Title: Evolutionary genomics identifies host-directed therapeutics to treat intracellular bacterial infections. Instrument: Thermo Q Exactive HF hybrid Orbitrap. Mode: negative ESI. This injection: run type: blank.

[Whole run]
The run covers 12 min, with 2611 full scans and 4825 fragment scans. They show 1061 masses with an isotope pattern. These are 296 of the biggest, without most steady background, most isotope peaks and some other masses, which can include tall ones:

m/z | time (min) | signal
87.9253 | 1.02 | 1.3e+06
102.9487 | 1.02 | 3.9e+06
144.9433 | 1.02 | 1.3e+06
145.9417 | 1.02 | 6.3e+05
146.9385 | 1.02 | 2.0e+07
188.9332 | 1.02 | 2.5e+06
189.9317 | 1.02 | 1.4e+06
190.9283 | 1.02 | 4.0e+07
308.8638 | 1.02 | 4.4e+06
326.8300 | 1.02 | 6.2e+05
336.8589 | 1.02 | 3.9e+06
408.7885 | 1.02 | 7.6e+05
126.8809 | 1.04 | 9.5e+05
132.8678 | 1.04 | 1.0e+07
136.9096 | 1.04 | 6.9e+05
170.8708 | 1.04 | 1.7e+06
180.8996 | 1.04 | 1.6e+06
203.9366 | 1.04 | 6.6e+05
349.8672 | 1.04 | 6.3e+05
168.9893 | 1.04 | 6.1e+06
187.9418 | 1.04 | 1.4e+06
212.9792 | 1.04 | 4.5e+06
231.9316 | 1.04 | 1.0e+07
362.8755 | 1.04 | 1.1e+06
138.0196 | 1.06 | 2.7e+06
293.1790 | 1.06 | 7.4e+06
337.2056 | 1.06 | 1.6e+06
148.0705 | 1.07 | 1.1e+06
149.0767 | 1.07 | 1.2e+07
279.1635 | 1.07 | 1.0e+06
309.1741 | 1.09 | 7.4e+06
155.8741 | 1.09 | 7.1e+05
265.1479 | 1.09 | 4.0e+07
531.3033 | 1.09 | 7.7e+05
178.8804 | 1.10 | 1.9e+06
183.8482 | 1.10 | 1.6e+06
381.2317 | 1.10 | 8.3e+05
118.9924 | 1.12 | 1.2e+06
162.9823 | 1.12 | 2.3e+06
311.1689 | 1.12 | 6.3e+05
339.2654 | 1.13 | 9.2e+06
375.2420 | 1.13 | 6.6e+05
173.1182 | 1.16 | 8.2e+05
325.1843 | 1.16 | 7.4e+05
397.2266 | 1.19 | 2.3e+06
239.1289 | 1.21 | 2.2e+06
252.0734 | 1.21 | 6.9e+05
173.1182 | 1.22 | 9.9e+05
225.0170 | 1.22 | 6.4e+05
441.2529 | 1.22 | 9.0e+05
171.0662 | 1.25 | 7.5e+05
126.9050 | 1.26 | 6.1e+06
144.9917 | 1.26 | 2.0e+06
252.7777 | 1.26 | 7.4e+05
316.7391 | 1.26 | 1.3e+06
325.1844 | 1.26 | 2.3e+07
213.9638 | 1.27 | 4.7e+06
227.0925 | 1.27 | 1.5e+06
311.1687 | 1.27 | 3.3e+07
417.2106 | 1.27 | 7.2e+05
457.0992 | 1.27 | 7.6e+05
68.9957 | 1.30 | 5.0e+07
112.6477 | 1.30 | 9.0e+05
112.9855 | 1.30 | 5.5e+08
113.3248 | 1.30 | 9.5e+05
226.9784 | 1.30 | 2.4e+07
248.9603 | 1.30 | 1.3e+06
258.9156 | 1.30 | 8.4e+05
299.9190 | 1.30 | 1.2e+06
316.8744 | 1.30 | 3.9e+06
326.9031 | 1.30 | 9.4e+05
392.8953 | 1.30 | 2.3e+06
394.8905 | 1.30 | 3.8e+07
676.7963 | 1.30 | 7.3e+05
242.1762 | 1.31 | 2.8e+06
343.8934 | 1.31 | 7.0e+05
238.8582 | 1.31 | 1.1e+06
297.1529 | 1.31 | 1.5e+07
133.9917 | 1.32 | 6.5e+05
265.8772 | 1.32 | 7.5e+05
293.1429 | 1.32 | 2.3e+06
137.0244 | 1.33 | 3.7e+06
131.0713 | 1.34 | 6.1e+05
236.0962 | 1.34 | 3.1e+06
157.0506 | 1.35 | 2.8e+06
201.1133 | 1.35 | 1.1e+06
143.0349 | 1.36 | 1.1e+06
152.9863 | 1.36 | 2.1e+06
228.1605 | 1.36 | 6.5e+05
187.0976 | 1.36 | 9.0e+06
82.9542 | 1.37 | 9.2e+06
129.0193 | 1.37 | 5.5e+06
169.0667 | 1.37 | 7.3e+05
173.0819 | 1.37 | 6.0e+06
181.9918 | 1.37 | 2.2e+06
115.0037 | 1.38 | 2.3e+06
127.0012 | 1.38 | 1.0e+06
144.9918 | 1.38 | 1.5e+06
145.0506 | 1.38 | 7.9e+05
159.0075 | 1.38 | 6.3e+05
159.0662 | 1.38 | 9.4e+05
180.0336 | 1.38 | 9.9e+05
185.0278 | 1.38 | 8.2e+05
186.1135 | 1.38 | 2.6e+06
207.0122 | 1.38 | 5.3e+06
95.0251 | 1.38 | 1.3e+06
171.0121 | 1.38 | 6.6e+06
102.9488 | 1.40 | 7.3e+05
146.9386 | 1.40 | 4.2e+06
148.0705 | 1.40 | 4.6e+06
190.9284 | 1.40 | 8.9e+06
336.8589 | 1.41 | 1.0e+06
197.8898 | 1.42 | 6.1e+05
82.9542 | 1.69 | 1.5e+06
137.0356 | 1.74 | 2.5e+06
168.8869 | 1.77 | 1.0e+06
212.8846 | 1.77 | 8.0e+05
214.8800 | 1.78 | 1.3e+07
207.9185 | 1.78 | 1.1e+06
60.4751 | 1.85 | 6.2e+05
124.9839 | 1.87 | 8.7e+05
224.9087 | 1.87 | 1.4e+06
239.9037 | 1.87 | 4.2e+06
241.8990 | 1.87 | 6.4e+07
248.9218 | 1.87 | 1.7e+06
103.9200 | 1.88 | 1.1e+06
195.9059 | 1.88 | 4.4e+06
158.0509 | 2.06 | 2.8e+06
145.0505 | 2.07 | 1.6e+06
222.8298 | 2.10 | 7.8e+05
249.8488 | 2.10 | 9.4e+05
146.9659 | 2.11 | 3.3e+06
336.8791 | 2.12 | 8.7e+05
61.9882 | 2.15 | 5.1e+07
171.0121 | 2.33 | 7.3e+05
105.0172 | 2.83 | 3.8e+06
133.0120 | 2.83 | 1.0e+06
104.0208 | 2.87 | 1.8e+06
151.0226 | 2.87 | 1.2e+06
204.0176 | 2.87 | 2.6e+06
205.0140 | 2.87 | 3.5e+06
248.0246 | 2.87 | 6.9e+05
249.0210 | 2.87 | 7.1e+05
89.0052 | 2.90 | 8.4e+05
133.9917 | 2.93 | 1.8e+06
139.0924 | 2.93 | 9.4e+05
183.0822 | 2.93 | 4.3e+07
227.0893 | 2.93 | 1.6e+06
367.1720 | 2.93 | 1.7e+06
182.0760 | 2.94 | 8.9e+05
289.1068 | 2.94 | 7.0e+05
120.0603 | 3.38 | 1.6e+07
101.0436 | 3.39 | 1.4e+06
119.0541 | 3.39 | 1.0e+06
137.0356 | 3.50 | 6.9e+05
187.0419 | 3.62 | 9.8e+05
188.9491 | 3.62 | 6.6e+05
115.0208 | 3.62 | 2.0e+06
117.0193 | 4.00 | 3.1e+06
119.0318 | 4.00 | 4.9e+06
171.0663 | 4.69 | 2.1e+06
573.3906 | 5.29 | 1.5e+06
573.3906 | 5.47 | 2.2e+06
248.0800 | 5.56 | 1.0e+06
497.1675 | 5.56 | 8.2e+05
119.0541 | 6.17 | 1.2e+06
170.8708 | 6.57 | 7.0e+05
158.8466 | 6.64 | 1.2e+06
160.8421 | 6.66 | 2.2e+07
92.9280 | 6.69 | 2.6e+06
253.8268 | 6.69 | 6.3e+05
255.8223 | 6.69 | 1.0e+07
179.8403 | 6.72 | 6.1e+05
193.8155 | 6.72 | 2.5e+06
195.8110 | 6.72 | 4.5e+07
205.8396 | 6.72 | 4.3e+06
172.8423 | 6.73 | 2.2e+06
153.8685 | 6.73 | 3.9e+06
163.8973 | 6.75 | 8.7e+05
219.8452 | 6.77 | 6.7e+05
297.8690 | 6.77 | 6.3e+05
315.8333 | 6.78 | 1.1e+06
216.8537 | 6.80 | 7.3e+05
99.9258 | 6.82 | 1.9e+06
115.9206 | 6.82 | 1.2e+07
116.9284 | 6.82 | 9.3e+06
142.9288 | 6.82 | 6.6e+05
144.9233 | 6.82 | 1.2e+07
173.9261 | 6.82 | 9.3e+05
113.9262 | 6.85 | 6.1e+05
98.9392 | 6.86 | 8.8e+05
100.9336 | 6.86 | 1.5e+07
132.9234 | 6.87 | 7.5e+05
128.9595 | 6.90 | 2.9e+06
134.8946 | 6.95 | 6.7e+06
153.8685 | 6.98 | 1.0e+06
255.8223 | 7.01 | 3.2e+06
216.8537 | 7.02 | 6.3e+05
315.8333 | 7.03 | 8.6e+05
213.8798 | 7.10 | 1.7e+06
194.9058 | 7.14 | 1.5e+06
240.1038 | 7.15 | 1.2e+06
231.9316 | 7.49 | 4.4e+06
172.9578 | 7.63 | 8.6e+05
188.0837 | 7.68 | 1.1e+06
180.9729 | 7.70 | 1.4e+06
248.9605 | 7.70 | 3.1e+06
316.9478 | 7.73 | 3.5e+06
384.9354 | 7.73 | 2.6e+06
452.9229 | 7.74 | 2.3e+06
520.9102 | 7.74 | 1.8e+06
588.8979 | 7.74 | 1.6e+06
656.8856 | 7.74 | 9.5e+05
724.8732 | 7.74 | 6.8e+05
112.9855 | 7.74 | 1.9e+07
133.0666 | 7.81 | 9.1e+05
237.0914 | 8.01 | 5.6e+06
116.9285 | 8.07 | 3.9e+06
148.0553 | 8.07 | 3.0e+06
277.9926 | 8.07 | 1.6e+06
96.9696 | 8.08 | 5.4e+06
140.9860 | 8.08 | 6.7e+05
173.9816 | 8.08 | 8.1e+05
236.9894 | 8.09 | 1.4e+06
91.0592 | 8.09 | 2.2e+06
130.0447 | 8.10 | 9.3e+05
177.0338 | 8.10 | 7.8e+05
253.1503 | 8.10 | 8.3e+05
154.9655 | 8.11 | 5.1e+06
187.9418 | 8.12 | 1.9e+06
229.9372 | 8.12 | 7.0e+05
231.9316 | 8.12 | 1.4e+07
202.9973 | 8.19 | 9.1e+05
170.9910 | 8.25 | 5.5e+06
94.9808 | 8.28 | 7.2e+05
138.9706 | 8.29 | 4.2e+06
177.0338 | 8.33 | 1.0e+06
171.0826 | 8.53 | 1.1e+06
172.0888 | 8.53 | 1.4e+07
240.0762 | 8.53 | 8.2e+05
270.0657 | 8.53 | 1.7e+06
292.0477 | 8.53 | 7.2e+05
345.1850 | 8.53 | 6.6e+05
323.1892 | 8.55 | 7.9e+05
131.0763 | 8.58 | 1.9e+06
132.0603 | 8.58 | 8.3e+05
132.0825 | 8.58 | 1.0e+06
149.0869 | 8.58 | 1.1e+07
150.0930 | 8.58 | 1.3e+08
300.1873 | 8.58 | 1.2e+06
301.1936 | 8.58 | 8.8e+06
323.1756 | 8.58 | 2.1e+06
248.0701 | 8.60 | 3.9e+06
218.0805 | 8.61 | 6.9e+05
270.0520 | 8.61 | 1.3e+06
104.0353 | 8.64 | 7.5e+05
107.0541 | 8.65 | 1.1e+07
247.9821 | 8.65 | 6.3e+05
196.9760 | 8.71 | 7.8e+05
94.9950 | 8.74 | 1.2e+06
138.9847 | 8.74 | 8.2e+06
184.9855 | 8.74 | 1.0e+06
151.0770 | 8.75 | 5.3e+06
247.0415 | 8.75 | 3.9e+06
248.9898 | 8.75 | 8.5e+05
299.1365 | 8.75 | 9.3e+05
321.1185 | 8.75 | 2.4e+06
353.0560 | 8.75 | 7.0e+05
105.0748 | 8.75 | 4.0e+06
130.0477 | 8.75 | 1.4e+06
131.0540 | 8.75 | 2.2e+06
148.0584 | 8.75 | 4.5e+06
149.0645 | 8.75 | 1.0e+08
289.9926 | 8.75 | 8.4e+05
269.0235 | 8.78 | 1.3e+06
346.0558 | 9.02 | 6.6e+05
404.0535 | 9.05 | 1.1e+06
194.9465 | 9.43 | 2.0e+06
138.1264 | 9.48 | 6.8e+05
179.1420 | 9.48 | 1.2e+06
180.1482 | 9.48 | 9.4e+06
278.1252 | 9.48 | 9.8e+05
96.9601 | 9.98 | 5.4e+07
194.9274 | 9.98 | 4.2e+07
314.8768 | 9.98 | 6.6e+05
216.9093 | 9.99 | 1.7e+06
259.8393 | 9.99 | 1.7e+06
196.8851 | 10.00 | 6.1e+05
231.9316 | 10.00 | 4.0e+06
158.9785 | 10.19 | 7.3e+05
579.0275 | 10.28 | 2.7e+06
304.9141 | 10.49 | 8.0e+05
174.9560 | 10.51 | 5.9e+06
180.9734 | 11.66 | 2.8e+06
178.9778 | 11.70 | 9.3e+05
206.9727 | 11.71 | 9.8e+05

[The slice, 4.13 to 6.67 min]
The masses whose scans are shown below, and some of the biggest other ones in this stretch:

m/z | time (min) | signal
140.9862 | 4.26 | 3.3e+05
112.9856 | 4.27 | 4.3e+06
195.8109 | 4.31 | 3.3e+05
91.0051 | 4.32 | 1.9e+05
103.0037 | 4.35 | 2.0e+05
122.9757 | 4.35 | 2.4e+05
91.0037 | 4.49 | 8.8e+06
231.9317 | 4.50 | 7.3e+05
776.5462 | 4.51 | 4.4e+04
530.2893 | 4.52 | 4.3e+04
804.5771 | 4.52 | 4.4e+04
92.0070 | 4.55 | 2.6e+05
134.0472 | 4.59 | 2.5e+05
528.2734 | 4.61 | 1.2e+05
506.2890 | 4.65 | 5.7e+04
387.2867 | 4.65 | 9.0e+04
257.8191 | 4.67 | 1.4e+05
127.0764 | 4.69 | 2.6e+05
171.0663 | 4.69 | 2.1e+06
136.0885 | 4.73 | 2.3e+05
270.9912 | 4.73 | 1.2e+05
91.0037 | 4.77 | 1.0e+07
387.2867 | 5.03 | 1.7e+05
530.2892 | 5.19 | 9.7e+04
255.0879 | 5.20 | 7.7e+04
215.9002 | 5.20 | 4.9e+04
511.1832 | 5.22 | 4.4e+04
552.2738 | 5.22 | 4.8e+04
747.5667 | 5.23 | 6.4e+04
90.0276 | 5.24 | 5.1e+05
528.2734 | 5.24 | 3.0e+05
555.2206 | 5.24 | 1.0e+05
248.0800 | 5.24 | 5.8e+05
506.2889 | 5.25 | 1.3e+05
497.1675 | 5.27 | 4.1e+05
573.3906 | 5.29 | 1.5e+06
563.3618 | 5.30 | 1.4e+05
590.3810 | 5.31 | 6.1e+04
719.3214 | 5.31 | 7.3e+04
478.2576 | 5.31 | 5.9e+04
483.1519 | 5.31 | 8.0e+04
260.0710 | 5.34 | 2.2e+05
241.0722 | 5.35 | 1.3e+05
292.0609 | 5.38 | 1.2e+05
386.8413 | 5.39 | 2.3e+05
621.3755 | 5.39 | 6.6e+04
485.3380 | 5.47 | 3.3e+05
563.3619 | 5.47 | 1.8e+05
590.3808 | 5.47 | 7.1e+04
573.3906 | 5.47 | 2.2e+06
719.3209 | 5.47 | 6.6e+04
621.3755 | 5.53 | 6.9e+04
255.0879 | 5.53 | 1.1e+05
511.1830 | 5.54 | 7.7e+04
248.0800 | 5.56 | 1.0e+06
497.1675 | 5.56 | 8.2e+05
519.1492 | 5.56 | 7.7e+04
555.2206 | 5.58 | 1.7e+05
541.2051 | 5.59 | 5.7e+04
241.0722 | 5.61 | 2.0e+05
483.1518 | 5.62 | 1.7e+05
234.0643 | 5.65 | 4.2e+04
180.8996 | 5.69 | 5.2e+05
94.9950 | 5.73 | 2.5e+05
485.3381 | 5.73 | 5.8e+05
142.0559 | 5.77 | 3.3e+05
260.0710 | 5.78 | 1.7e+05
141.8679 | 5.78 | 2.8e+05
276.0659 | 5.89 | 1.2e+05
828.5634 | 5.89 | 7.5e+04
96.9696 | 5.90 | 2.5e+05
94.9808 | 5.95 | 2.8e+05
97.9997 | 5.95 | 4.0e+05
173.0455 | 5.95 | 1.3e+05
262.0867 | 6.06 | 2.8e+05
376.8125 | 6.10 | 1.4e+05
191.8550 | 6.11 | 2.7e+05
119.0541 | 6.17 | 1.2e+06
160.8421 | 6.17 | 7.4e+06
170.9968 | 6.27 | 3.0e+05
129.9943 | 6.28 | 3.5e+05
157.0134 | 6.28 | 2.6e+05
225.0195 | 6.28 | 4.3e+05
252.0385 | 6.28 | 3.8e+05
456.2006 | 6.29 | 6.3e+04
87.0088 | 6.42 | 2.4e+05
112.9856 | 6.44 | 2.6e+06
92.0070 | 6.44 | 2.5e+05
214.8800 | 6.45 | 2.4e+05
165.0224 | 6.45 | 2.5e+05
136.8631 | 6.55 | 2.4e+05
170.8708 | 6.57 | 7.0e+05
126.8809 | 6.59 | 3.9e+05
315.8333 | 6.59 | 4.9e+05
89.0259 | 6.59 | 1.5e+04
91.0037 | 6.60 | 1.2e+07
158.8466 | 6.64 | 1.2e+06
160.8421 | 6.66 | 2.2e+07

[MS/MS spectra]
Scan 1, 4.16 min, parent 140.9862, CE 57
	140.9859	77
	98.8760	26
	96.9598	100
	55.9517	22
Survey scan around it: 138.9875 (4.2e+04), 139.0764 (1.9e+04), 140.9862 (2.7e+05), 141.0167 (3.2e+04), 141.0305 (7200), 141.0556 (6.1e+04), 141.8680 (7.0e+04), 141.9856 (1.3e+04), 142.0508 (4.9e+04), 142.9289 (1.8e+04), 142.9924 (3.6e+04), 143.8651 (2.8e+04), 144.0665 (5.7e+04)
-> C2H5O5S-; most likely C2H6O5S as [M-H]-. No structure assigned. Class: Organic sulfuric acids and derivatives.
Possible structures for C2H6O5S [M-H]- (probability):
2-hydroxyethyl hydrogen sulfate, O=S(=O)(O)OCCO 24%
1-hydroxyethyl hydrogen sulfate, CC(O)OS(=O)(=O)O 6%
something else 70%
Peak formulas, by exact mass:
m/z 96.9598 HO4S-
m/z 140.9859 C2H5O5S- precursor

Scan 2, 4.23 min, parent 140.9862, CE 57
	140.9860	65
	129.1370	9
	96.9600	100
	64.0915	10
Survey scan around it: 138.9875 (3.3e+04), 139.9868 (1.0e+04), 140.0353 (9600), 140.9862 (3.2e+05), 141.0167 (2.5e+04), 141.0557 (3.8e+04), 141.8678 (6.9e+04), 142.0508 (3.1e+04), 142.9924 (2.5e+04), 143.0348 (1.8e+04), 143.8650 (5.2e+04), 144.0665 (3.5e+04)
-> C2H5O5S-; most likely C2H6O5S as [M-H]-. No structure assigned.
Possible structures for C2H6O5S [M-H]- (probability):
2-hydroxyethyl hydrogen sulfate, O=S(=O)(O)OCCO 13%
1-hydroxyethyl hydrogen sulfate, CC(O)OS(=O)(=O)O 4%
something else 83%
Peak formulas, by exact mass:
m/z 96.9600 HO4S-
m/z 140.9860 C2H5O5S- precursor

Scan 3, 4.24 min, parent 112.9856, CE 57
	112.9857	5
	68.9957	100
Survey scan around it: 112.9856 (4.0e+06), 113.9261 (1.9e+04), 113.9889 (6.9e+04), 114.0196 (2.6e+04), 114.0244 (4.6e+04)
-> Best ion formula, uncertain: C2H2NaO4-. This ion alone may not settle the call.
Peak formulas, by exact mass:
m/z 68.9957 CH2NaO2-
m/z 112.9857 C2H2NaO4- precursor

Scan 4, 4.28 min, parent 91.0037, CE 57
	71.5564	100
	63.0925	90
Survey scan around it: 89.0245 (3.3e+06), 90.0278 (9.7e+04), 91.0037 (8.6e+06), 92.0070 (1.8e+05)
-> Best ion formula, uncertain: C2H3O4-. A better scan would help confirm this. Some main peaks are unassigned, so the spectrum may be mixed.

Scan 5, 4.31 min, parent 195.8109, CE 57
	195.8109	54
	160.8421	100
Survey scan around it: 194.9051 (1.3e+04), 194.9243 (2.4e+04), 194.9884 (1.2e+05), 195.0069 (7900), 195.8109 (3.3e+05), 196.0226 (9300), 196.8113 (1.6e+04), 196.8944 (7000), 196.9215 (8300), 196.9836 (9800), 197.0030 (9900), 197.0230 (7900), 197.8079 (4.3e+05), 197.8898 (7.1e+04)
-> Likely inorganic or metal-containing ion. A better scan would help confirm this.

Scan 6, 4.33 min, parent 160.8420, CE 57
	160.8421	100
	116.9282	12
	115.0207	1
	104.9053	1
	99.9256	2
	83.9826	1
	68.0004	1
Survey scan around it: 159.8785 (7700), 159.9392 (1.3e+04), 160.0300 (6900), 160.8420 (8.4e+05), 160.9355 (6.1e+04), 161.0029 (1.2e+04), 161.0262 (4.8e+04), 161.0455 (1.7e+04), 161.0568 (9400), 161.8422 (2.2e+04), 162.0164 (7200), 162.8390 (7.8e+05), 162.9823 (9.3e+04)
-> Likely inorganic or metal-containing ion. A better scan would help confirm this.

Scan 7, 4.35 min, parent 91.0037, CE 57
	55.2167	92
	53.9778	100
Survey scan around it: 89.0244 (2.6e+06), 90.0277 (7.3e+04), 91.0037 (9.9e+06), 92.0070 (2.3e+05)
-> Best ion formula, uncertain: C2H3O4-. A better scan would help confirm this. Some main peaks are unassigned, so the spectrum may be mixed.

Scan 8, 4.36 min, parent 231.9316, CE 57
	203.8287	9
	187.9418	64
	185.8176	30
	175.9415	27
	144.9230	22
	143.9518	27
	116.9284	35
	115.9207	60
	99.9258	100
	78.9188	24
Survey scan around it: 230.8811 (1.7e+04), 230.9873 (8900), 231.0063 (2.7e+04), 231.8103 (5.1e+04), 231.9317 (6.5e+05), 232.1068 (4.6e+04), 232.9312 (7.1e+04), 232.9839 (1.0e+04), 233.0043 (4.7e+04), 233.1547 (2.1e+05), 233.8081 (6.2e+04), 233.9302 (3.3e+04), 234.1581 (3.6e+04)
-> Likely inorganic or metal-containing ion.

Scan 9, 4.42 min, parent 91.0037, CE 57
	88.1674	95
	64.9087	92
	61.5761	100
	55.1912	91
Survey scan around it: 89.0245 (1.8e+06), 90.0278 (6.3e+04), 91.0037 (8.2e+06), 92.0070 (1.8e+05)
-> Best ion formula, uncertain: C2H3O4-. A better scan would help confirm this. Some main peaks are unassigned, so the spectrum may be mixed.

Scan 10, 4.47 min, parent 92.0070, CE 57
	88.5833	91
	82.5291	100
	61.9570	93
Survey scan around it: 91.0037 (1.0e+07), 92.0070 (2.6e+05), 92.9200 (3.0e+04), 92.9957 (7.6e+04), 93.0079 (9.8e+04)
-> Best ion formula, uncertain: C2H3O4-. The selected precursor is its M+1 isotope peak.

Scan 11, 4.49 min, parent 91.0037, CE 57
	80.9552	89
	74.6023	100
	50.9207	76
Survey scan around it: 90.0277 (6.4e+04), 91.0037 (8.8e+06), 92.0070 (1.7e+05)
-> Best ion formula, uncertain: C2H3O4-. A better scan would help confirm this. Some main peaks are unassigned, so the spectrum may be mixed.

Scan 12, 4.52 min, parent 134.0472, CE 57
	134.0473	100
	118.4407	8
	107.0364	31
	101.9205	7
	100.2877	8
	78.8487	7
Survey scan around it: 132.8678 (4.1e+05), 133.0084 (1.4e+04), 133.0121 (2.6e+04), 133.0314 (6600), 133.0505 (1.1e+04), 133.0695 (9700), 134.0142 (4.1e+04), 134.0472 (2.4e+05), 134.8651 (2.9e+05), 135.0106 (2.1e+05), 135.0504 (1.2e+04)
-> [M-H]- of C5H5N5; best candidate, uncertain: Adenine, Nc1nc[nH]c2ncnc1-2. A better scan would help confirm this.
Possible structures for C5H5N5 [M-H]- (probability):
Adenine, Nc1nc[nH]c2ncnc1-2 58%
1H-Pyrazolo[3,4-d]pyrimidin-4-amine, Nc1ncnc2[nH]ncc12 3%
something else 39%
Peak formulas, by exact mass:
m/z 107.0364 C4H3N4-
m/z 134.0473 C5H4N5- precursor

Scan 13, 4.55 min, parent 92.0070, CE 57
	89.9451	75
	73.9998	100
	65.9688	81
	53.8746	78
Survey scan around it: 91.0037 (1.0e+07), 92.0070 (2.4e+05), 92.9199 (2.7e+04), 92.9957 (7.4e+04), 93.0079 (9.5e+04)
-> Best ion formula, uncertain: C2H3O4-. The selected precursor is its M+1 isotope peak.

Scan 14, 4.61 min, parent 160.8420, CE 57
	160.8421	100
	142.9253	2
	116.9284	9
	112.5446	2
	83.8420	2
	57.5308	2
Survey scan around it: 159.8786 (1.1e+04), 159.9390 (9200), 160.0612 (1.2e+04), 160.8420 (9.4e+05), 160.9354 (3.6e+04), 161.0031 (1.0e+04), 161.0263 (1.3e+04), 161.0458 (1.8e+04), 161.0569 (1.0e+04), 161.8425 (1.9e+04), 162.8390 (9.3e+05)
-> Likely inorganic or metal-containing ion. A better scan would help confirm this.

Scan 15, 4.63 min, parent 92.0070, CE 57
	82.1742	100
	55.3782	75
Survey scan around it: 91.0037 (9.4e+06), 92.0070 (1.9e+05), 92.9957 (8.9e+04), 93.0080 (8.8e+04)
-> Best ion formula, uncertain: C2H3O4-. The selected precursor is its M+1 isotope peak.

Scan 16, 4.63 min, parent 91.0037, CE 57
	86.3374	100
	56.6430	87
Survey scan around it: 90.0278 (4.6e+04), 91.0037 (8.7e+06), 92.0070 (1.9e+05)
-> Best ion formula, uncertain: C2H3O4-. A better scan would help confirm this. Some main peaks are unassigned, so the spectrum may be mixed.

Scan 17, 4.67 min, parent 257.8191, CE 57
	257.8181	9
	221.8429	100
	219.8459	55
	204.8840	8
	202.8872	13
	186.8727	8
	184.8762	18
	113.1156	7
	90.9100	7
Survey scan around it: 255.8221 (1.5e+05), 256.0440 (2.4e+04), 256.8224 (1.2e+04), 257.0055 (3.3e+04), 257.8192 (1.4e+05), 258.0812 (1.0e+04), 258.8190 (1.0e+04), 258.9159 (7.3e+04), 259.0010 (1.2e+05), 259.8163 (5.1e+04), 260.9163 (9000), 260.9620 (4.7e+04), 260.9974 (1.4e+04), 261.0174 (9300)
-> Likely inorganic or metal-containing ion.

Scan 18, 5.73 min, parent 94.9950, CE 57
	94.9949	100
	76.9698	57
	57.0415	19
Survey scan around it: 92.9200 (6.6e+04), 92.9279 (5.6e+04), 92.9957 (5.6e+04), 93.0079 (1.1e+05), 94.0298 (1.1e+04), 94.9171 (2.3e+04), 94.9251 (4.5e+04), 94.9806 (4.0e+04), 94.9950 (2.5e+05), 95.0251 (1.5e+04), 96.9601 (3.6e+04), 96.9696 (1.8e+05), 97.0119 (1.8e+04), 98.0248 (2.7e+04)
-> Likely inorganic or metal-containing ion. A better scan would help confirm this.

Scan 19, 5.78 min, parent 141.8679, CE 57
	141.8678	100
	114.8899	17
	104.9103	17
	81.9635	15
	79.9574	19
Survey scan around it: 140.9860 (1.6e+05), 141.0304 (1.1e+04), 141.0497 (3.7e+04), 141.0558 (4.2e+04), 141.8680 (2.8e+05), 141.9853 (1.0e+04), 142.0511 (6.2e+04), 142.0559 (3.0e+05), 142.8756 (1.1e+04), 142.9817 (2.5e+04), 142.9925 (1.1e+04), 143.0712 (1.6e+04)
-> Likely inorganic or metal-containing ion. The spectrum may be mixed.

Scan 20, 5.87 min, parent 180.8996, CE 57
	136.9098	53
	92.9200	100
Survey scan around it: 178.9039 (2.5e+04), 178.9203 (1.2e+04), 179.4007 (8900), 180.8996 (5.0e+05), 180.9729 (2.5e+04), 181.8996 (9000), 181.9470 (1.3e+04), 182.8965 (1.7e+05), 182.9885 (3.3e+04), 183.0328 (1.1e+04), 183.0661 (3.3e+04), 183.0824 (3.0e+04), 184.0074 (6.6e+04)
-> Likely inorganic or metal-containing ion. A better scan would help confirm this.

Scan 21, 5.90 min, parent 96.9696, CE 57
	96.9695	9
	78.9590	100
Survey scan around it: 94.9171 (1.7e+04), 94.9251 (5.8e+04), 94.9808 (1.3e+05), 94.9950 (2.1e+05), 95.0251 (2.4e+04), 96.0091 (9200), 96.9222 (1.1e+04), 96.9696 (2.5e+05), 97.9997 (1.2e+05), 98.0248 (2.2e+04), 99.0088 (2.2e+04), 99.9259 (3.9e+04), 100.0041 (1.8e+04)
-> Best ion formula, uncertain: H2O4P-. May be an in-source fragment.
Peak formulas, by exact mass:
m/z 78.9590 O3P-
m/z 96.9695 H2O4P- precursor

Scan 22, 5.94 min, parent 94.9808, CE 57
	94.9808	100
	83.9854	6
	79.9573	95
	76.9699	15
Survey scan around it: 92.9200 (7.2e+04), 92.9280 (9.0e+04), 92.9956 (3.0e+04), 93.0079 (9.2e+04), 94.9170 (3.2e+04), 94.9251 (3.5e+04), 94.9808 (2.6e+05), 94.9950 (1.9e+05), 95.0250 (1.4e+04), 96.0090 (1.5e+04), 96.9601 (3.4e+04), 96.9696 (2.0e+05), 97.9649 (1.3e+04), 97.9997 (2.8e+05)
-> [M-H]- of CH4O3S; best candidate, uncertain: Methanesulfonic acid, CS(=O)(=O)O. Class: Organic sulfonic acids and derivatives. The spectrum may be mixed.
Possible structures for CH4O3S [M-H]- (probability):
Methanesulfonic acid, CS(=O)(=O)O 60%
methanesulfinoperoxoic acid, CS(=O)OO 8%
C=S(=O)(O)O 4%
something else 28%
Peak formulas, by exact mass:
m/z 76.9699 CHO2S-
m/z 94.9808 CH3O3S- precursor

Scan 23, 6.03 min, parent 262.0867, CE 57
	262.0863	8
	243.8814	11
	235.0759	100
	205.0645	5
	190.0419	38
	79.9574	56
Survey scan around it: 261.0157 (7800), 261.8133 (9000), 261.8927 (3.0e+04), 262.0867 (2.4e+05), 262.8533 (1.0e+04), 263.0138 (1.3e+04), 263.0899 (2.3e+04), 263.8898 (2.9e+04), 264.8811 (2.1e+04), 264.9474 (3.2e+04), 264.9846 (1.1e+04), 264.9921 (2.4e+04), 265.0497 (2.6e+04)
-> C9H16N3O4S-; most likely C9H17N3O4S as [M-H]-. No structure assigned.
Peak formulas, by exact mass:
m/z 205.0645 C7H13N2O3S-
m/z 235.0759 C8H15N2O4S-
m/z 262.0863 C9H16N3O4S- precursor

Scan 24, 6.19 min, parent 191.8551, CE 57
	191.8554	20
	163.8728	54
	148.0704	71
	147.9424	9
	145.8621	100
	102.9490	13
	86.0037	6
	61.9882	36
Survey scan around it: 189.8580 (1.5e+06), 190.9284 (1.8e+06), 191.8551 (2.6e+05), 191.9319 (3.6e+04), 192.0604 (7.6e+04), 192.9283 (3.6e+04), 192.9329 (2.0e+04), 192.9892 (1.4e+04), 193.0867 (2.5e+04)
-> Likely inorganic or metal-containing ion.

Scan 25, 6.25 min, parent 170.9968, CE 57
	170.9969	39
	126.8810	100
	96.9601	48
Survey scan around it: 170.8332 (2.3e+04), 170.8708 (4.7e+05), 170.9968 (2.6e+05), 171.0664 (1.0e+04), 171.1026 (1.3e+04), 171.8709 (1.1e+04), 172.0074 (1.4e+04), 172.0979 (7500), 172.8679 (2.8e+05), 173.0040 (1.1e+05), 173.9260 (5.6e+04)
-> The ion is C3H7O6S-. Some main peaks are unassigned, so the spectrum may be mixed. The spectrum may be mixed.

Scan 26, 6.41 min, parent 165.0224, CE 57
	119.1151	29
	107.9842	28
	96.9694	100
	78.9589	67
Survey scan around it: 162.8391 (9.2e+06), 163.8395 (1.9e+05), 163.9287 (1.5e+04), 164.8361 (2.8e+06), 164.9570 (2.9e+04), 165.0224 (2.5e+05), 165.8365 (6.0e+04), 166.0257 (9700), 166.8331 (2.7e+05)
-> Likely inorganic or metal-containing ion. The spectrum may be mixed.

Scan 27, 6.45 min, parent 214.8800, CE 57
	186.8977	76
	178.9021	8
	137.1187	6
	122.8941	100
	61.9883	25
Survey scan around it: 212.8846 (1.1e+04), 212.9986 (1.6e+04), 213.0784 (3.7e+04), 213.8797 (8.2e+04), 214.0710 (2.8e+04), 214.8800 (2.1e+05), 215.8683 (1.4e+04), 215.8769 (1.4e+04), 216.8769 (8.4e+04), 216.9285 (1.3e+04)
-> Likely inorganic or metal-containing ion.

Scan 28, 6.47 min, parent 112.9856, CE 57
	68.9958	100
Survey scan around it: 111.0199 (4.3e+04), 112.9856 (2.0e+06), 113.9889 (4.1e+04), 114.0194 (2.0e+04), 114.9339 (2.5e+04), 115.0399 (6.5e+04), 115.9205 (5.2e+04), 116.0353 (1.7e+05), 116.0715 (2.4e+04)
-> [M-H]- of C2HF3O2; best candidate, uncertain: Trifluoroacetic acid, O=C(O)C(F)(F)F. A better scan would help confirm this.
Possible structures for C2HF3O2 [M-H]- (probability):
Trifluoroacetic acid, O=C(O)C(F)(F)F 51%
2,2-difluoro-2-hydroxyacetyl fluoride, O=C(F)C(O)(F)F 8%
3,3,4-trifluorodioxetane, FC1OOC1(F)F 3%
something else 38%
Peak formulas, by exact mass:
m/z 68.9958 CF3-

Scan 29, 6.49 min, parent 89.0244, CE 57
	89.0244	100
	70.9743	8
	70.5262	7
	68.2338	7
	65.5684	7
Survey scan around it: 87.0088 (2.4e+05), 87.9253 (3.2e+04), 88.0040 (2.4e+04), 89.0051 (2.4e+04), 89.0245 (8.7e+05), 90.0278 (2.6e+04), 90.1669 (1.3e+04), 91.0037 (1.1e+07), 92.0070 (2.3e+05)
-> Best ion formula, uncertain: C3H5O3-. A better scan would help confirm this.

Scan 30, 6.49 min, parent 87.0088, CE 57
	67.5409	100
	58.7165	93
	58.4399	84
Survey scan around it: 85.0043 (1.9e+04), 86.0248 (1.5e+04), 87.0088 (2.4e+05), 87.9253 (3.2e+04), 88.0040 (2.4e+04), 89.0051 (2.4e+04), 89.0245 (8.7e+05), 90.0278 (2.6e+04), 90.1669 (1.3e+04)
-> The ion is C3H3O3-. A better scan would help confirm this. Some main peaks are unassigned, so the spectrum may be mixed.

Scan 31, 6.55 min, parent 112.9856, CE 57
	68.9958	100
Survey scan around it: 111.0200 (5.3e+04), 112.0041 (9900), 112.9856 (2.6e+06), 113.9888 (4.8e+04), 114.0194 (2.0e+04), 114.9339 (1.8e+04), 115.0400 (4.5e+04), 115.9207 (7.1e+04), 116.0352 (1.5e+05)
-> [M-H]- of C2HF3O2; best candidate, uncertain: Trifluoroacetic acid, O=C(O)C(F)(F)F. A better scan would help confirm this.
Possible structures for C2HF3O2 [M-H]- (probability):
Trifluoroacetic acid, O=C(O)C(F)(F)F 51%
2,2-difluoro-2-hydroxyacetyl fluoride, O=C(F)C(O)(F)F 8%
3,3,4-trifluorodioxetane, FC1OOC1(F)F 3%
something else 38%
Peak formulas, by exact mass:
m/z 68.9958 CF3-

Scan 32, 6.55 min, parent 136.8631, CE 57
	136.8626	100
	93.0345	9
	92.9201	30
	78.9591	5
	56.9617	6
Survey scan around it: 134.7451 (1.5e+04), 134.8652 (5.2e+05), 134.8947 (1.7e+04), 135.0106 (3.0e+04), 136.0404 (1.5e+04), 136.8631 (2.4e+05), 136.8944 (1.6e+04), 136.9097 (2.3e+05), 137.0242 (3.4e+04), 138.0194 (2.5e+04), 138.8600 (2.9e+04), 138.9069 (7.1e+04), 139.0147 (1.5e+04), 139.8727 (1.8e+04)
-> Likely inorganic or metal-containing ion. A better scan would help confirm this. The spectrum may be mixed.

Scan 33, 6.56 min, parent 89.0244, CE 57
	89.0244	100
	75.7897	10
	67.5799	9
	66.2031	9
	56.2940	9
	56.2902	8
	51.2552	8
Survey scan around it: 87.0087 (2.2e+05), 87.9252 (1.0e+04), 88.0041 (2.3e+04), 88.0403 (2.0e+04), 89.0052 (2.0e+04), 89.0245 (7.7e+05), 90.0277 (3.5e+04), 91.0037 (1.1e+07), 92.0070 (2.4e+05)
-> The ion is C3H5O3-. A better scan would help confirm this.

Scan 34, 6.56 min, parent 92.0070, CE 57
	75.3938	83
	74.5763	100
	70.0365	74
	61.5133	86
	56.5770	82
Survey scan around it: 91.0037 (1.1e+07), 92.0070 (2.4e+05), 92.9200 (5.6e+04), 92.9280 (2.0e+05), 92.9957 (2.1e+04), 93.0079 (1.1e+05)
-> Best ion formula, uncertain: C2H3O4-. The selected precursor is its M+1 isotope peak.

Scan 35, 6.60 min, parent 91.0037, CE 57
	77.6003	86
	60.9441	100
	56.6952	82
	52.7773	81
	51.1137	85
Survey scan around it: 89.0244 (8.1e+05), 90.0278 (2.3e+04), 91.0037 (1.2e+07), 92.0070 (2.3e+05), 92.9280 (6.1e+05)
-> Best ion formula, uncertain: C2H3O4-. A better scan would help confirm this. Some main peaks are unassigned, so the spectrum may be mixed.

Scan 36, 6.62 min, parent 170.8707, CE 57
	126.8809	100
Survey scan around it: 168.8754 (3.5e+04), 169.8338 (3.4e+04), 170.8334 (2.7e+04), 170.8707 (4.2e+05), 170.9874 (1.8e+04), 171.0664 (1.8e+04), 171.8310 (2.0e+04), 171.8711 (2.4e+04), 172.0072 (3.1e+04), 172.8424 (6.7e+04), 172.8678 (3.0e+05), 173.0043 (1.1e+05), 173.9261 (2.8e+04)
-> Likely inorganic or metal-containing ion. A better scan would help confirm this.

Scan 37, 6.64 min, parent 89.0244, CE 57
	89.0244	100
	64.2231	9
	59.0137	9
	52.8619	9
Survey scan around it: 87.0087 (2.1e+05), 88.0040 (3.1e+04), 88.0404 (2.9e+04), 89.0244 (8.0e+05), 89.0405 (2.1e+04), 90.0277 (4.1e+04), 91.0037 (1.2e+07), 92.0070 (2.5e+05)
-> The ion is C3H5O3-. A better scan would help confirm this.

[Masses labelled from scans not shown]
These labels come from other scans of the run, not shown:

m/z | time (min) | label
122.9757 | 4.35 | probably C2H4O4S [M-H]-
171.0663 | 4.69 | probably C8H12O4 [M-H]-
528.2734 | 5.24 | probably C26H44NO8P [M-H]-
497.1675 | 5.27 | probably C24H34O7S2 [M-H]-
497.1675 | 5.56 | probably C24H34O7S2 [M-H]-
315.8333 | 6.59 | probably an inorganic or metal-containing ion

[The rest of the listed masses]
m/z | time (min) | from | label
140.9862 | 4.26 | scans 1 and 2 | probably C2H6O5S [M-H]-
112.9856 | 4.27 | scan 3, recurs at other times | tentatively C2H2NaO4- (perhaps background, or a peak's tail)
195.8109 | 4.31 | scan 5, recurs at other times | probably an inorganic or metal-containing ion (perhaps background, or a peak's tail)
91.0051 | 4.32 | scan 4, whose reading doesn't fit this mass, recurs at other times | not assigned (perhaps background, or a peak's tail)
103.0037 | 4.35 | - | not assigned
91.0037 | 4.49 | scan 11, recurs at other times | tentatively C2H3O4- (the spectrum may be mixed) (perhaps background, or a peak's tail)
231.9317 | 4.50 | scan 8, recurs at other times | probably an inorganic or metal-containing ion (perhaps background, or a peak's tail)
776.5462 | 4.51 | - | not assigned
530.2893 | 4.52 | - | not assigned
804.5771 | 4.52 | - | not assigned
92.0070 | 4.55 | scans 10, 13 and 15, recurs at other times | perhaps an isotope peak of C2H3O4- (perhaps background, or a peak's tail)
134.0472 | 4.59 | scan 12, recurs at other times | tentatively Adenine, C5H5N5 [M-H]- (perhaps background, or a peak's tail)
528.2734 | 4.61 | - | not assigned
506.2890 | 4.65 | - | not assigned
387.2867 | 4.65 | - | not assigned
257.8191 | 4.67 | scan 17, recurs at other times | probably an inorganic or metal-containing ion (perhaps background, or a peak's tail)
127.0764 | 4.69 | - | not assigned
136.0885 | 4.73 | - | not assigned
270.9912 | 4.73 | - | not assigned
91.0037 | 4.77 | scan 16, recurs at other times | tentatively C2H3O4- (the spectrum may be mixed) (perhaps background, or a peak's tail)
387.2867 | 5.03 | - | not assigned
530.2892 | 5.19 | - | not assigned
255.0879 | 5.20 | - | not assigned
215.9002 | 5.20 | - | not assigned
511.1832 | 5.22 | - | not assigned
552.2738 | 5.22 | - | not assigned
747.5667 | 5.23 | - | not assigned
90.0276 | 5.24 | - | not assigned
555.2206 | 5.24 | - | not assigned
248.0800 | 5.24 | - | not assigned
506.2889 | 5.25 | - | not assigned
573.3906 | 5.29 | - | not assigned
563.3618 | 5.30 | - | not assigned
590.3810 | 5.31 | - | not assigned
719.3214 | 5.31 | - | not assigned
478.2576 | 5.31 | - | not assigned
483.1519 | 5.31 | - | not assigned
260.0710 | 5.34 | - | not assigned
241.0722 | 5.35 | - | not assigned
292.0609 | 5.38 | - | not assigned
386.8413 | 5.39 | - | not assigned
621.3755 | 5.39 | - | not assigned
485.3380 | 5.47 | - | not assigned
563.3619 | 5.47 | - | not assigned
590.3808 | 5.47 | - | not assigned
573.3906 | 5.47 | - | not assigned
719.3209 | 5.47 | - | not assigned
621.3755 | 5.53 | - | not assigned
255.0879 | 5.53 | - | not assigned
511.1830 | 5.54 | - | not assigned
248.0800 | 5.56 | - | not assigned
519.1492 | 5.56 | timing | probably [M+Na-2H]- of the molecule that gives 497.1675 (C24H34O7S2)
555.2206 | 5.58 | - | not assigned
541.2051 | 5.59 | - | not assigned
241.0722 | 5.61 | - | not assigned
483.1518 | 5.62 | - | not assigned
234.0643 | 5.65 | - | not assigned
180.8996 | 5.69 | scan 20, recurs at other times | probably an inorganic or metal-containing ion (perhaps background, or a peak's tail)
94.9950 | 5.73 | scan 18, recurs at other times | probably an inorganic or metal-containing ion (perhaps background, or a peak's tail)
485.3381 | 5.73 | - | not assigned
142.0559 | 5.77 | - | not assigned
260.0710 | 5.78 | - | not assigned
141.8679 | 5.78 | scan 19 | probably an inorganic or metal-containing ion
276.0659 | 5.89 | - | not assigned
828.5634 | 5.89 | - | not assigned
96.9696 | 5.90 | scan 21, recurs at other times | tentatively H2O4P- (perhaps background, or a peak's tail)
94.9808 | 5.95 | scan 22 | tentatively Methanesulfonic acid, CH4O3S [M-H]- (the spectrum may be mixed), usually a lab contaminant
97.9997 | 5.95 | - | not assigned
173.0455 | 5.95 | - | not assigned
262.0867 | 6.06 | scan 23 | probably C9H17N3O4S [M-H]-
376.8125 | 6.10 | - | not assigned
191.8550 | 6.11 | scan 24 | probably an inorganic or metal-containing ion
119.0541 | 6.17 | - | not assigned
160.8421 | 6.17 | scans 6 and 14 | probably an inorganic or metal-containing ion
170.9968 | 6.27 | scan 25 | probably C3H7O6S- (the spectrum may be mixed)
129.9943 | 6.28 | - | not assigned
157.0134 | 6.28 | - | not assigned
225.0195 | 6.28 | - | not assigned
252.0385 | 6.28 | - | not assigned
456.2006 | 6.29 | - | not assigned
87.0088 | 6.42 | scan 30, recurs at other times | probably C3H3O3- (the spectrum may be mixed) (perhaps background, or a peak's tail)
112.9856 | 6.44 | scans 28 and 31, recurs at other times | tentatively Trifluoroacetic acid, C2HF3O2 [M-H]-, usually a lab contaminant (perhaps background, or a peak's tail)
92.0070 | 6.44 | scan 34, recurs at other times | perhaps an isotope peak of C2H3O4- (perhaps background, or a peak's tail)
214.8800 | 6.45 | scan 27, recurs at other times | probably an inorganic or metal-containing ion (perhaps background, or a peak's tail)
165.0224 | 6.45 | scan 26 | probably an inorganic or metal-containing ion
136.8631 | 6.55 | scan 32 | probably an inorganic or metal-containing ion
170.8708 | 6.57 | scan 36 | probably an inorganic or metal-containing ion
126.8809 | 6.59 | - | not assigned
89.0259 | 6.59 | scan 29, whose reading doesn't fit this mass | not assigned
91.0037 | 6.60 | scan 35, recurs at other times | tentatively C2H3O4- (the spectrum may be mixed) (perhaps background, or a peak's tail)
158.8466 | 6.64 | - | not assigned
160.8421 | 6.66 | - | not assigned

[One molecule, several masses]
- At 5.56 min, 2 masses probably come from one molecule, C24H34O7S2: 497.1675 [M-H]- and 519.1492 [M+Na-2H]-.